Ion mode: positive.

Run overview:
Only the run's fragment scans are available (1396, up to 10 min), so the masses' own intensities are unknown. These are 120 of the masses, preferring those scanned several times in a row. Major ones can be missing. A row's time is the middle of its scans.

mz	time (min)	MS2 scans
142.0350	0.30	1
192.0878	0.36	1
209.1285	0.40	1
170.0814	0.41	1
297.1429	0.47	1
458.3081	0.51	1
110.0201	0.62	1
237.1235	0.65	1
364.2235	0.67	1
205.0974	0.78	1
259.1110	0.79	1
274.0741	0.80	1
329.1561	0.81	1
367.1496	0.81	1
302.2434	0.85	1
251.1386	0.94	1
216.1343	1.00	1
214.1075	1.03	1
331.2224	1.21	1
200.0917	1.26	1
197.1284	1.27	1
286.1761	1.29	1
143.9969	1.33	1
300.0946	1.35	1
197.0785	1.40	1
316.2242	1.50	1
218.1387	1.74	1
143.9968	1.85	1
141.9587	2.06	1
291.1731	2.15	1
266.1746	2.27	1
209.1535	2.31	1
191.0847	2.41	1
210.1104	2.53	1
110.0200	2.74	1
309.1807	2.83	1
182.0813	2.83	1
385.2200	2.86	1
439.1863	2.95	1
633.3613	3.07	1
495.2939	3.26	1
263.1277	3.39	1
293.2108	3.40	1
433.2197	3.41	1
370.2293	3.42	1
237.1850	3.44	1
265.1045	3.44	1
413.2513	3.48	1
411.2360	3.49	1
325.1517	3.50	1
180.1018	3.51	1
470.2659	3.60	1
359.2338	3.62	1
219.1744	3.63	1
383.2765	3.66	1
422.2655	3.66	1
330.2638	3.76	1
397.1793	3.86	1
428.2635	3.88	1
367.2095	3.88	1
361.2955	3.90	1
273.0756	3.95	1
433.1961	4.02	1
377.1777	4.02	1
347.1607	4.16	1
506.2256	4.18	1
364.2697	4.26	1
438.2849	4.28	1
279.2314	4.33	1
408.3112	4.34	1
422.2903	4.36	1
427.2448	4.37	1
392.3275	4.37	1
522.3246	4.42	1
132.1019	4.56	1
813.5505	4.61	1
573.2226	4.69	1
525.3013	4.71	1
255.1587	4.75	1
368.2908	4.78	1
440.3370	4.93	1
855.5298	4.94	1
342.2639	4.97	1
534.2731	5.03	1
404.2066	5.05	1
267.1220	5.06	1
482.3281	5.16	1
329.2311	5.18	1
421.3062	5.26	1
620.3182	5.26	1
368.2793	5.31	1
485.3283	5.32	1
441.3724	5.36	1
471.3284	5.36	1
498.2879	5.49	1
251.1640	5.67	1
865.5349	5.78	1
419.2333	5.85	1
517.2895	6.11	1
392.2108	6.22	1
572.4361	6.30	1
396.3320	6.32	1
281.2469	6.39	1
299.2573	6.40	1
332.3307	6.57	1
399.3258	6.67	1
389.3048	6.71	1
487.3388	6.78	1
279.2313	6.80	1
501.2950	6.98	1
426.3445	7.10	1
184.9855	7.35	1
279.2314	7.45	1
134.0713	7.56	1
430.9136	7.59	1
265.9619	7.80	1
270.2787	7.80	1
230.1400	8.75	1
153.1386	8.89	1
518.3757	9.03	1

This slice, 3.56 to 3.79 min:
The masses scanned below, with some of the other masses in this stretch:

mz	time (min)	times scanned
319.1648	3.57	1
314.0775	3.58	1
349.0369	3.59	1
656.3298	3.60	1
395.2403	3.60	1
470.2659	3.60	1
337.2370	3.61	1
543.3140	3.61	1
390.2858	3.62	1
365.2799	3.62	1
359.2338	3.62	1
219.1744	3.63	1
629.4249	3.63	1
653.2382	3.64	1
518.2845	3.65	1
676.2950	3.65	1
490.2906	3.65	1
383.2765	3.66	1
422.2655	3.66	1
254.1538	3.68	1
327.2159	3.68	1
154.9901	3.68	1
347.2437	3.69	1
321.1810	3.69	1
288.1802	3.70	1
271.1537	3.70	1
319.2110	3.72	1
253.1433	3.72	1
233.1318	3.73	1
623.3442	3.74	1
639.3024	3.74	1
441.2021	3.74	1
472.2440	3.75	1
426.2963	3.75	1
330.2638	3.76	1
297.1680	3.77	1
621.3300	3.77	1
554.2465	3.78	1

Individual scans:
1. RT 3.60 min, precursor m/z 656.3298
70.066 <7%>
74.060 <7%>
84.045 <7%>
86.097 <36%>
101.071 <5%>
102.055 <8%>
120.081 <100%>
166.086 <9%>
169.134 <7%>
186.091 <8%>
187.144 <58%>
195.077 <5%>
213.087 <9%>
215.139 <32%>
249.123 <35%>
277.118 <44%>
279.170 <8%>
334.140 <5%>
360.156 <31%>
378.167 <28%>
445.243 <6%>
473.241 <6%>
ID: Ion C33H46N5O9+, likely [M+H]+ of C33H45N5O9; structure open. Class: Carboxylic acids and derivatives.
Fragment ions: 378.167 = C18H24N3O6+; 360.156 = C18H22N3O5+; 334.140 = C16H20N3O5+; 279.170 = C15H23N2O3+; 277.118 = C14H17N2O4+; 249.123 = C13H17N2O3+; 215.139 = C10H19N2O3+; 213.087 = C9H13N2O4+; 195.077 = C9H11N2O3+; 187.144 = C9H19N2O2+; 186.091 = C12H12NO+; 169.134 = C9H17N2O+; 166.086 = C9H12NO2+; 120.081 = C8H10N+; 102.055 = C4H8NO2+; 101.071 = C4H9N2O+; 86.097 = C5H12N+; 84.045 = C4H6NO+; 74.060 = C3H8NO+; 70.066 = C4H8N+
Chance of each structure for C33H45N5O9 [M+H]+: CCC(C)C(NC(=O)C(NC(=O)C(CCC(=O)O)NC(=O)C(N)Cc1ccccc1)C(C)O)C(=O)NC(Cc1ccccc1)C(=O)O (in silico), p=0.07; CC(C)CC(NC(=O)C(NC(=O)C(CCC(=O)O)NC(=O)C(N)Cc1ccccc1)C(C)O)C(=O)NC(Cc1ccccc1)C(=O)O (in silico), p=0.06; something else, p=0.87

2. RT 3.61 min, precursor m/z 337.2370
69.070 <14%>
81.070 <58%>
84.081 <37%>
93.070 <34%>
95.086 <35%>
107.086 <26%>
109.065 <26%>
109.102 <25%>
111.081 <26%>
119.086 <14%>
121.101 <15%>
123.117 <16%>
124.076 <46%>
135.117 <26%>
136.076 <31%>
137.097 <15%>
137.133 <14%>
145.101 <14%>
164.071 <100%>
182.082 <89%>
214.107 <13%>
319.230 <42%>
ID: Small ions: 145.101 C11H13+, 137.133 C10H17+, 137.097 C9H13O+, 136.076 C8H10NO+, 135.117 C10H15+, 123.117 C9H15+, 121.101 C9H13+, 119.086 C9H11+, 111.081 C7H11O+, 109.102 C8H13+, 109.065 C7H9O+, 107.086 C8H11+, 95.086 C7H11+, 93.070 C7H9+, 84.081 C5H10N+, 81.070 C6H9+, 69.070 C5H9+. Formula: undetermined. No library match.

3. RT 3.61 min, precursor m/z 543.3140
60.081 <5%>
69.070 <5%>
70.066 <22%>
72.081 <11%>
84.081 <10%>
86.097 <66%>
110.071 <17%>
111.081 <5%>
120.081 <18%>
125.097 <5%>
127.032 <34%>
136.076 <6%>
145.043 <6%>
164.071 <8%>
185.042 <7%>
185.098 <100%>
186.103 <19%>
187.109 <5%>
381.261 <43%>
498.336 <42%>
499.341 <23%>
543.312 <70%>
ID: Tentative composition C24H43N6O8+. This spectrum alone may not be enough to confirm it.

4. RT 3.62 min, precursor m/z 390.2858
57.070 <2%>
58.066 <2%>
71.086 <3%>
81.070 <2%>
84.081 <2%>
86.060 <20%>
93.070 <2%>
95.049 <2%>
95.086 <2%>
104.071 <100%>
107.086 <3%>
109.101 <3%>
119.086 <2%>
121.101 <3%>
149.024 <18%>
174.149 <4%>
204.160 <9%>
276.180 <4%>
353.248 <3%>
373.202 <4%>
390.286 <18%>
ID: Tentative composition C20H40NO6+. A better scan would help confirm this.
Fragment ions: 390.286 = precursor; 204.160 = C10H22NO3+; 174.149 = C9H20NO2+; 149.024 = C8H5O3+

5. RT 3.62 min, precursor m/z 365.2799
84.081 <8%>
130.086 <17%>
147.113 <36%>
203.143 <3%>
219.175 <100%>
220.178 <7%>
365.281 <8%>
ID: Ion C21H37N2O3+, likely [M+H]+ of C21H36N2O3; structure open. Class: Carboxylic acids and derivatives.
Fragment ions: 365.281 = precursor; 219.175 = C15H23O+; 147.113 = C6H15N2O2+; 130.086 = C6H12NO2+; 84.081 = C5H10N+
Chance of each structure for C21H36N2O3 [M+H]+: CC(C)(C)c1cc(CNCCCCC(N)C(=O)O)cc(C(C)(C)C)c1O (in silico), p=0.20; something else, p=0.80

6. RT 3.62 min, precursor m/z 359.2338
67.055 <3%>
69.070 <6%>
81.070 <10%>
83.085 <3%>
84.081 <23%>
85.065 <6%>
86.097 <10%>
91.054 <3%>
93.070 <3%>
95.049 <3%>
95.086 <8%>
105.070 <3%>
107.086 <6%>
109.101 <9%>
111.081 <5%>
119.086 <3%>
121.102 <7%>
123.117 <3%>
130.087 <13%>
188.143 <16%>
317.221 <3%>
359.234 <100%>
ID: Small ions: 130.087 C6H12NO2+, 123.117 C9H15+, 121.102 C9H13+, 119.086 C9H11+, 111.081 C7H11O+, 109.101 C8H13+, 107.086 C8H11+, 105.070 C8H9+, 95.086 C7H11+, 95.049 C6H7O+, 93.070 C7H9+, 91.054 C7H7+, 86.097 C5H12N+, 85.065 C5H9O+, 84.081 C5H10N+, 83.085 C6H11+, 81.070 C6H9+, 69.070 C5H9+, 67.055 C5H7+. Formula candidates: C21H31N2O3+ 0.33. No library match.

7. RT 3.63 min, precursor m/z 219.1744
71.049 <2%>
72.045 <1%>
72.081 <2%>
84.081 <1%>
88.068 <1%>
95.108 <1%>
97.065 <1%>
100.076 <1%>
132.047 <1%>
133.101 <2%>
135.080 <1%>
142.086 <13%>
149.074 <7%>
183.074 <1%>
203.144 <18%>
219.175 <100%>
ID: Tentative composition C15H23O+. A better scan would help confirm this.

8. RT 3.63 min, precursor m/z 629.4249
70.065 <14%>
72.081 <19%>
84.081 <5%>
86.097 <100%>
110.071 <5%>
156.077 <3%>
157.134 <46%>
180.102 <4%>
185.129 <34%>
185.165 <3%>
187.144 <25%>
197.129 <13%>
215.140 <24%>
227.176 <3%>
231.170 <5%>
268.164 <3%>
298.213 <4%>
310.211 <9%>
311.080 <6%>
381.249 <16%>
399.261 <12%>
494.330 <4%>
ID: Ion C30H57N6O8+, likely [M+H]+ of C30H56N6O8; structure open.
Fragment ions: 399.261 = C19H35N4O5+; 298.213 = C15H28N3O3+; 231.170 = C11H23N2O3+; 215.140 = C10H19N2O3+; 197.129 = C10H17N2O2+; 187.144 = C9H19N2O2+; 185.129 = C9H17N2O2+; 157.134 = C8H17N2O+; 110.071 = C5H8N3+; 86.097 = C5H12N+; 84.081 = C5H10N+; 72.081 = C4H10N+; 70.065 = C4H8N+

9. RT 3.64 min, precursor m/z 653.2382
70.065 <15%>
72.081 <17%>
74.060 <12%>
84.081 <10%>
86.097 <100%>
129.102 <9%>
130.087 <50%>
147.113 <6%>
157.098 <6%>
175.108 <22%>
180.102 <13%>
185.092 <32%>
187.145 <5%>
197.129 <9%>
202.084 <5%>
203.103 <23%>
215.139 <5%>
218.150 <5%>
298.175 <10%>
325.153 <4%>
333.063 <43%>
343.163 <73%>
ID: Small ions: 157.098 C7H13N2O2+, 147.113 C6H15N2O2+, 130.087 C6H12NO2+, 86.097 C5H12N+, 84.081 C5H10N+, 74.060 C3H8NO+, 72.081 C4H10N+, 70.065 C4H8N+. Formula candidates: C26H41N2O17+ 0.23. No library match.

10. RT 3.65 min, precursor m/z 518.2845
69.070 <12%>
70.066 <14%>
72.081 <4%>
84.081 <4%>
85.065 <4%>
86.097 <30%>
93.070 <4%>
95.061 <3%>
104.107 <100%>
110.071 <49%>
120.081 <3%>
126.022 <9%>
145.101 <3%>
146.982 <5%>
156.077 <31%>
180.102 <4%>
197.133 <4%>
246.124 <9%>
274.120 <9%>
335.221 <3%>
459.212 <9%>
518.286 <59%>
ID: Ion C23H46NNaO8P+, likely [M+Na]+ of C23H46NO8P; structure open. A better scan would help confirm this.
Fragment ions: 518.286 = precursor; 459.212 = C20H37NaO8P+ loss of C3H9N; 246.124 = C9H22NNaO3P+; 180.102 = C10H14NO2+; 146.982 = C2H5NaO4P+; 104.107 = C5H14NO+; 86.097 = C5H12N+; 85.065 = C5H9O+; 84.081 = C5H10N+; 70.066 = C4H8N+; 69.070 = C5H9+

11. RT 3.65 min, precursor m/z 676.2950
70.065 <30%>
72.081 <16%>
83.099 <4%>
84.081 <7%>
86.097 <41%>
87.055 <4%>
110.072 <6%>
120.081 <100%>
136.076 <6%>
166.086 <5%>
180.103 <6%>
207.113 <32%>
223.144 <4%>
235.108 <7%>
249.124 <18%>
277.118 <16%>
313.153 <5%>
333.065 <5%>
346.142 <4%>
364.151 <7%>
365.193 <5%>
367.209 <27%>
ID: Ion C35H42N5O9+, likely [M+H]+ of C35H41N5O9; structure open. A better scan would help confirm this.
Fragment ions: 367.209 = C15H31N2O8+; 365.193 = C15H29N2O8+; 364.151 = C17H22N3O6+; 277.118 = C14H17N2O4+; 249.124 = C13H17N2O3+; 235.108 = C12H15N2O3+; 207.113 = C11H15N2O2+; 180.103 = C10H14NO2+; 166.086 = C9H12NO2+; 136.076 = C8H10NO+; 120.081 = C8H10N+; 110.072 = C5H8N3+; 86.097 = C5H12N+; 84.081 = C5H10N+; 72.081 = C4H10N+; 70.065 = C4H8N+
Chance of each structure for C35H41N5O9 [M+H]+: NC(Cc1ccccc1)C(=O)NC(CCC(=O)O)C(=O)NC(CO)C(=O)NC(Cc1ccccc1)C(=O)NC(Cc1ccccc1)C(=O)O (in silico), p=0.16; something else, p=0.84

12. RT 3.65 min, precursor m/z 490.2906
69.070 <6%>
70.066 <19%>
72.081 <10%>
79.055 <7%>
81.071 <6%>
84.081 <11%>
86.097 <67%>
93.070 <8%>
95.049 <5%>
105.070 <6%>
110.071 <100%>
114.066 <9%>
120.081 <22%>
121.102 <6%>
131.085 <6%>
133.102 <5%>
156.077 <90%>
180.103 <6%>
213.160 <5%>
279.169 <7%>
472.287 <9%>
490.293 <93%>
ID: Small ions: 133.102 C10H13+, 131.085 C10H11+, 121.102 C9H13+, 120.081 C8H10N+, 114.066 C4H8N3O+, 110.071 C5H8N3+, 105.070 C8H9+, 93.070 C7H9+, 86.097 C5H12N+, 84.081 C5H10N+, 81.071 C6H9+, 79.055 C6H7+, 72.081 C4H10N+, 70.066 C4H8N+, 69.070 C5H9+. Formula candidates: C26H40N3O6+ 0.17. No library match.

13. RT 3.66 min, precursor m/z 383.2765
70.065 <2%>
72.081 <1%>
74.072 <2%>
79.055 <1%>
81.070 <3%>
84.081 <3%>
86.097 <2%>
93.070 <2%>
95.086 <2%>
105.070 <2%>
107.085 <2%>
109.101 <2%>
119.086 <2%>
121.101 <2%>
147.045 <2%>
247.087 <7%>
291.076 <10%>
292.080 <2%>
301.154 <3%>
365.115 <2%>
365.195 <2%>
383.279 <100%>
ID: Small ions: 121.101 C9H13+, 119.086 C9H11+, 109.101 C8H13+, 107.085 C8H11+, 105.070 C8H9+, 95.086 C7H11+, 93.070 C7H9+, 86.097 C5H12N+, 84.081 C5H10N+, 81.070 C6H9+, 79.055 C6H7+, 74.072 C2H8N3+, 72.081 C4H10N+, 70.065 C4H8N+. Formula: undetermined. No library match.

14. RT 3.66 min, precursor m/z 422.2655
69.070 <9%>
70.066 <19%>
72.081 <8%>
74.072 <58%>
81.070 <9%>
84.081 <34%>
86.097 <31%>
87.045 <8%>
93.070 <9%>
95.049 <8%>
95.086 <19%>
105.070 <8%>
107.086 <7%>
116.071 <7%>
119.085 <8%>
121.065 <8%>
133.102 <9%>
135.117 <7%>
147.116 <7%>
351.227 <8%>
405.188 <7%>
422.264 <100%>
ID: Formula candidates: C22H36N3O5+ 0.86. The first would be C22H35N3O5 as [M+H]+. If C22H36N3O5+: fragments: 351.227 C19H31N2O4+, 147.116 C11H15+, 135.117 C10H15+, 133.102 C10H13+, 121.065 C8H9O+, 119.085 C9H11+, 116.071 C5H10NO2+, 107.086 C8H11+, 105.070 C8H9+, 95.086 C7H11+, 95.049 C6H7O+, 93.070 C7H9+, 87.045 C4H7O2+, 86.097 C5H12N+, 84.081 C5H10N+, 81.070 C6H9+, 72.081 C4H10N+, 70.066 C4H8N+, 69.070 C5H9+. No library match.

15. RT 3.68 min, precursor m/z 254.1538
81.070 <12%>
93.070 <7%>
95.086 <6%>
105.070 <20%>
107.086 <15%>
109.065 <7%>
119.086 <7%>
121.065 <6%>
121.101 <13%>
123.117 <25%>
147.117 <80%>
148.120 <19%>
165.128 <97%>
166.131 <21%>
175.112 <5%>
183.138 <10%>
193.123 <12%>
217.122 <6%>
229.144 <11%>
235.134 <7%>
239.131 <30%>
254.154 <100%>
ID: Ion C17H20NO+, likely [M+H]+ of C17H19NO; structure open.
Fragment ions: 254.154 = precursor; 239.131 = C16H17NO+•; 175.112 = C12H15O+ loss of C5H5N; 165.128 = C11H17O+ loss of C6H3N; 147.117 = C11H15+; 123.117 = C9H15+; 121.101 = C9H13+; 121.065 = C8H9O+; 119.086 = C9H11+; 109.065 = C7H9O+; 107.086 = C8H11+; 105.070 = C8H9+; 95.086 = C7H11+; 93.070 = C7H9+; 81.070 = C6H9+

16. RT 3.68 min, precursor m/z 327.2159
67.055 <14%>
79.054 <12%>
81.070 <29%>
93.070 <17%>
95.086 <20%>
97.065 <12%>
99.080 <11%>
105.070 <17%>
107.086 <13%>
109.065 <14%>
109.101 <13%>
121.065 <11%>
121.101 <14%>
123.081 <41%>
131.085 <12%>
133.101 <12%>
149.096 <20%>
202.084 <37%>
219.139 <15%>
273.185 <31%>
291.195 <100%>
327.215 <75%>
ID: Losses from the precursor: 2 H2O to 291.195, 3 H2O to 273.185. Small ions: 149.096 C10H13O+, 133.101 C10H13+, 123.081 C8H11O+, 121.101 C9H13+, 109.101 C8H13+, 109.065 C7H9O+, 107.086 C8H11+, 105.070 C8H9+, 99.080 C6H11O+, 97.065 C6H9O+, 95.086 C7H11+, 93.070 C7H9+, 81.070 C6H9+, 79.054 C6H7+, 67.055 C5H7+. Formula: undetermined. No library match.

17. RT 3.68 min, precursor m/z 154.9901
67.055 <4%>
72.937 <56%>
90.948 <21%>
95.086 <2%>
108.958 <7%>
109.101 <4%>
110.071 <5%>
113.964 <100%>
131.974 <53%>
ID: Likely inorganic or metal-containing ion.

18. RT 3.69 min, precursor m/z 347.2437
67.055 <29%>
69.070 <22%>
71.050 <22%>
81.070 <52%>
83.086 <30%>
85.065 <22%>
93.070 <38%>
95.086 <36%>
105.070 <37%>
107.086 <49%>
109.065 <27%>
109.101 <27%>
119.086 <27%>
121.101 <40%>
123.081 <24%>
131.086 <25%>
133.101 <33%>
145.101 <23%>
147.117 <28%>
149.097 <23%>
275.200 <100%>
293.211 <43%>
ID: Tentatively the lipid FA 18:1;O4 (C18H34O6, [M+H]+).
Fragment ions: 293.211 = C18H29O3+ loss of 3 H2O; 275.200 = C18H27O2+; 149.097 = C10H13O+; 147.117 = C11H15+; 145.101 = C11H13+; 133.101 = C10H13+; 131.086 = C10H11+; 123.081 = C8H11O+; 121.101 = C9H13+; 119.086 = C9H11+; 109.101 = C8H13+; 109.065 = C7H9O+; 107.086 = C8H11+; 105.070 = C8H9+; 95.086 = C7H11+; 93.070 = C7H9+; 85.065 = C5H9O+; 83.086 = C6H11+; 81.070 = C6H9+; 71.050 = C4H7O+; 69.070 = C5H9+; 67.055 = C5H7+

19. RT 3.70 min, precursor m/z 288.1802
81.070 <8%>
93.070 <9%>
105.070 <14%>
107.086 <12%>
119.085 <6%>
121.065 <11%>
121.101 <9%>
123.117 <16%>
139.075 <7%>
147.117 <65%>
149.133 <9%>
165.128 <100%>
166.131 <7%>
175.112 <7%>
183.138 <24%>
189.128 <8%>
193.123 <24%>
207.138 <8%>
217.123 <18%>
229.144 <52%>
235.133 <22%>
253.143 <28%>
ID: Ion C14H26NO5+, likely [M+NH4]+ of C14H22O5; structure open.
Fragment ions: 253.143 = C14H21O4+ loss of H2O + NH3; 235.133 = C14H19O3+ loss of 2 H2O + NH3; 229.144 = C12H21O4+ loss of C2H5NO; 217.123 = C14H17O2+; 207.138 = C13H19O2+; 193.123 = C12H17O2+; 189.128 = C13H17O+; 183.138 = C11H19O2+; 175.112 = C12H15O+; 165.128 = C11H17O+; 149.133 = C11H17+; 147.117 = C11H15+; 139.075 = C8H11O2+; 123.117 = C9H15+; 121.101 = C9H13+; 121.065 = C8H9O+; 119.085 = C9H11+; 107.086 = C8H11+; 105.070 = C8H9+; 93.070 = C7H9+; 81.070 = C6H9+

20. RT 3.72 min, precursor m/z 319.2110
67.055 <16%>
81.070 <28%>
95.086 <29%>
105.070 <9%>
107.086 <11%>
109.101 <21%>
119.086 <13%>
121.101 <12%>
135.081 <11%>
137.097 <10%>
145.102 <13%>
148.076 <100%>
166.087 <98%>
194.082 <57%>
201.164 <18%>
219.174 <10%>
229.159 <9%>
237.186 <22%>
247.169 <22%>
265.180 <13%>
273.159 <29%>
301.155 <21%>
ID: Ion C16H31O6+, likely [M+H]+ of C16H30O6; structure open. Much of the strong signal is not assigned to this ion.

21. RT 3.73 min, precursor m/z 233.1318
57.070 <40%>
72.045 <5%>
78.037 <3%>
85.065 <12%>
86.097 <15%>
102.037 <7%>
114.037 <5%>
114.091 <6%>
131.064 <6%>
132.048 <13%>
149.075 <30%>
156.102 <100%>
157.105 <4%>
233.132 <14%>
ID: Ion C10H21N2O2S+, likely [M+H]+ of C10H20N2O2S; structure open.
Fragment ions: 233.132 = precursor; 156.102 = C8H14NO2+ loss of C2H7NS; 149.075 = C5H13N2OS+ loss of C5H8O; 132.048 = C5H10NOS+; 131.064 = C5H11N2S+; 114.091 = C6H12NO+; 114.037 = C5H8NS+; 102.037 = C4H8NS+; 86.097 = C5H12N+; 85.065 = C5H9O+; 72.045 = C3H6NO+; 57.070 = C4H9+
Chance of each structure for C10H20N2O2S [M+H]+: CCC(C)C(=O)NCCC(=O)NCCS (in silico), p=0.15; something else, p=0.85

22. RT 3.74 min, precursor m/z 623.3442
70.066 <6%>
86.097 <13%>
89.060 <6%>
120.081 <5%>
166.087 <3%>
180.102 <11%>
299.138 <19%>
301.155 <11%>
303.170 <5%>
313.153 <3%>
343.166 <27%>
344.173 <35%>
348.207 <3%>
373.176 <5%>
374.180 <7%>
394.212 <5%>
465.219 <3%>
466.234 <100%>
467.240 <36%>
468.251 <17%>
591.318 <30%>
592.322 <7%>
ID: Tentative composition C34H47N4O7+.
Fragment ions: 591.318 = C33H43N4O6+ loss of CH4O; 468.251 = C26H34N3O5+; 466.234 = C26H32N3O5+; 394.212 = C23H28N3O3+; 373.176 = C20H25N2O5+; 344.173 = C19H24N2O4+•; 343.166 = C19H23N2O4+; 303.170 = C17H23N2O3+; 301.155 = C17H21N2O3+; 299.138 = C14H21NO6+•; 180.102 = C10H14NO2+; 120.081 = C8H10N+; 86.097 = C5H12N+; 70.066 = C4H8N+

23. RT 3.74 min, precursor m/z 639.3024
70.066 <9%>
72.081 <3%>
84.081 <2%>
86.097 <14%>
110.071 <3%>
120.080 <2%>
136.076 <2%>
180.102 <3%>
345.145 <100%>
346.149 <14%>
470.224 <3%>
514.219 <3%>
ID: Tentative composition C33H43N4O9+. This ion alone may not settle the call.
Fragment ions: 345.145 = C18H21N2O5+; 86.097 = C5H12N+; 70.066 = C4H8N+

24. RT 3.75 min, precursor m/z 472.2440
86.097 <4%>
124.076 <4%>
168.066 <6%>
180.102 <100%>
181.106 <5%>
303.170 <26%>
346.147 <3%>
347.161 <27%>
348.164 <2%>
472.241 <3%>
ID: Tentative composition C25H34N3O6+. This ion alone may not settle the call.
Fragment ions: 472.241 = precursor; 347.161 = C18H23N2O5+; 303.170 = C17H23N2O3+; 180.102 = C10H14NO2+; 168.066 = C8H10NO3+; 124.076 = C7H10NO+; 86.097 = C5H12N+

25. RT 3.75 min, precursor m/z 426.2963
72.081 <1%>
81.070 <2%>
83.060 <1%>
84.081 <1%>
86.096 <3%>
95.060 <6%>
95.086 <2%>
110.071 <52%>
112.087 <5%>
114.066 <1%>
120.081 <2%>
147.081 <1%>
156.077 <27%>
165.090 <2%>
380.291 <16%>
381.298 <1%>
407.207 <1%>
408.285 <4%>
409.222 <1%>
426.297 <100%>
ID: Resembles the [M+H]+ spectrum of a known compound (CCCCCCCCCCCC(=O)NC(Cc1c[nH]cn1)C(=O)O, m/z 338.2438); the precursor differs by +C4H8O2. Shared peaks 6, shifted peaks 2. Likely C22H39N3O5, observed as [M+H]+. The link is tentative.
Fragment ions: 426.297 = precursor; 408.285 = C22H38N3O4+ loss of H2O; 380.291 = C21H38N3O3+ loss of CH2O2; 156.077 = C6H10N3O2+; 112.087 = C5H10N3+; 110.071 = C5H8N3+; 95.086 = C7H11+; 95.060 = C5H7N2+; 83.060 = C4H7N2+; 81.070 = C6H9+

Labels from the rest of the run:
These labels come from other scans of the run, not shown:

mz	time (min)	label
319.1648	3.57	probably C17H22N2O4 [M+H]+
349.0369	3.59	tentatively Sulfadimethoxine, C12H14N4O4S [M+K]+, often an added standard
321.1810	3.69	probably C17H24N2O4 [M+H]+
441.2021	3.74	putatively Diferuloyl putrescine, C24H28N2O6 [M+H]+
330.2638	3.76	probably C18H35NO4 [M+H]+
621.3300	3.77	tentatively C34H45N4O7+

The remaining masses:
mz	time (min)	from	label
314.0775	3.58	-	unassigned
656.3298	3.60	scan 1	probably C33H45N5O9 [M+H]+
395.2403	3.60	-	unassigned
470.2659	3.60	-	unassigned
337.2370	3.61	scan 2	unassigned
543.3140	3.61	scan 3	tentatively C24H43N6O8+
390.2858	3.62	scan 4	tentatively C20H40NO6+
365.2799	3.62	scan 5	probably C21H36N2O3 [M+H]+
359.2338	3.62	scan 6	unassigned
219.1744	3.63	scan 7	tentatively C15H23O+
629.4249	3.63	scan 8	probably C30H56N6O8 [M+H]+
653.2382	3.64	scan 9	unassigned
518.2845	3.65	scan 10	probably C23H46NO8P [M+Na]+
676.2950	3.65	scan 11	probably C35H41N5O9 [M+H]+
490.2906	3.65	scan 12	unassigned
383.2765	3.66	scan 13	unassigned
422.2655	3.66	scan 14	unassigned
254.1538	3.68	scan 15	probably C17H19NO [M+H]+
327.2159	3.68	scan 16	unassigned
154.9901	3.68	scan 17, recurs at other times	probably an inorganic or metal-containing ion (perhaps background, or a peak's tail)
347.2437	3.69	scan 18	tentatively FA 18:1;O4, C18H34O6 [M+H]+
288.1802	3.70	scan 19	probably C14H22O5 [M+NH4]+
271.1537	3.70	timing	probably [M+H]+ of the molecule that gives 288.1802 (C14H22O5)
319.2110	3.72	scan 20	probably C16H30O6 [M+H]+ (the spectrum may be mixed)
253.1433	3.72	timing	probably [M+H-H2O]+ of the molecule that gives 288.1802 (C14H22O5)
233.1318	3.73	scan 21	probably C10H20N2O2S [M+H]+
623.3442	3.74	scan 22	tentatively C34H47N4O7+
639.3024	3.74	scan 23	tentatively C33H43N4O9+
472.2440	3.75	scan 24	tentatively C25H34N3O6+
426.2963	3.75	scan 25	probably C22H39N3O5 [M+H]+
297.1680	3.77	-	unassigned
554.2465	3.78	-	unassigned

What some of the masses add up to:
- At 3.70 min, 3 masses probably come from one molecule, C14H22O5: 288.1802 [M+NH4]+, 271.1537 [M+H]+ and 253.1433 [M+H-H2O]+.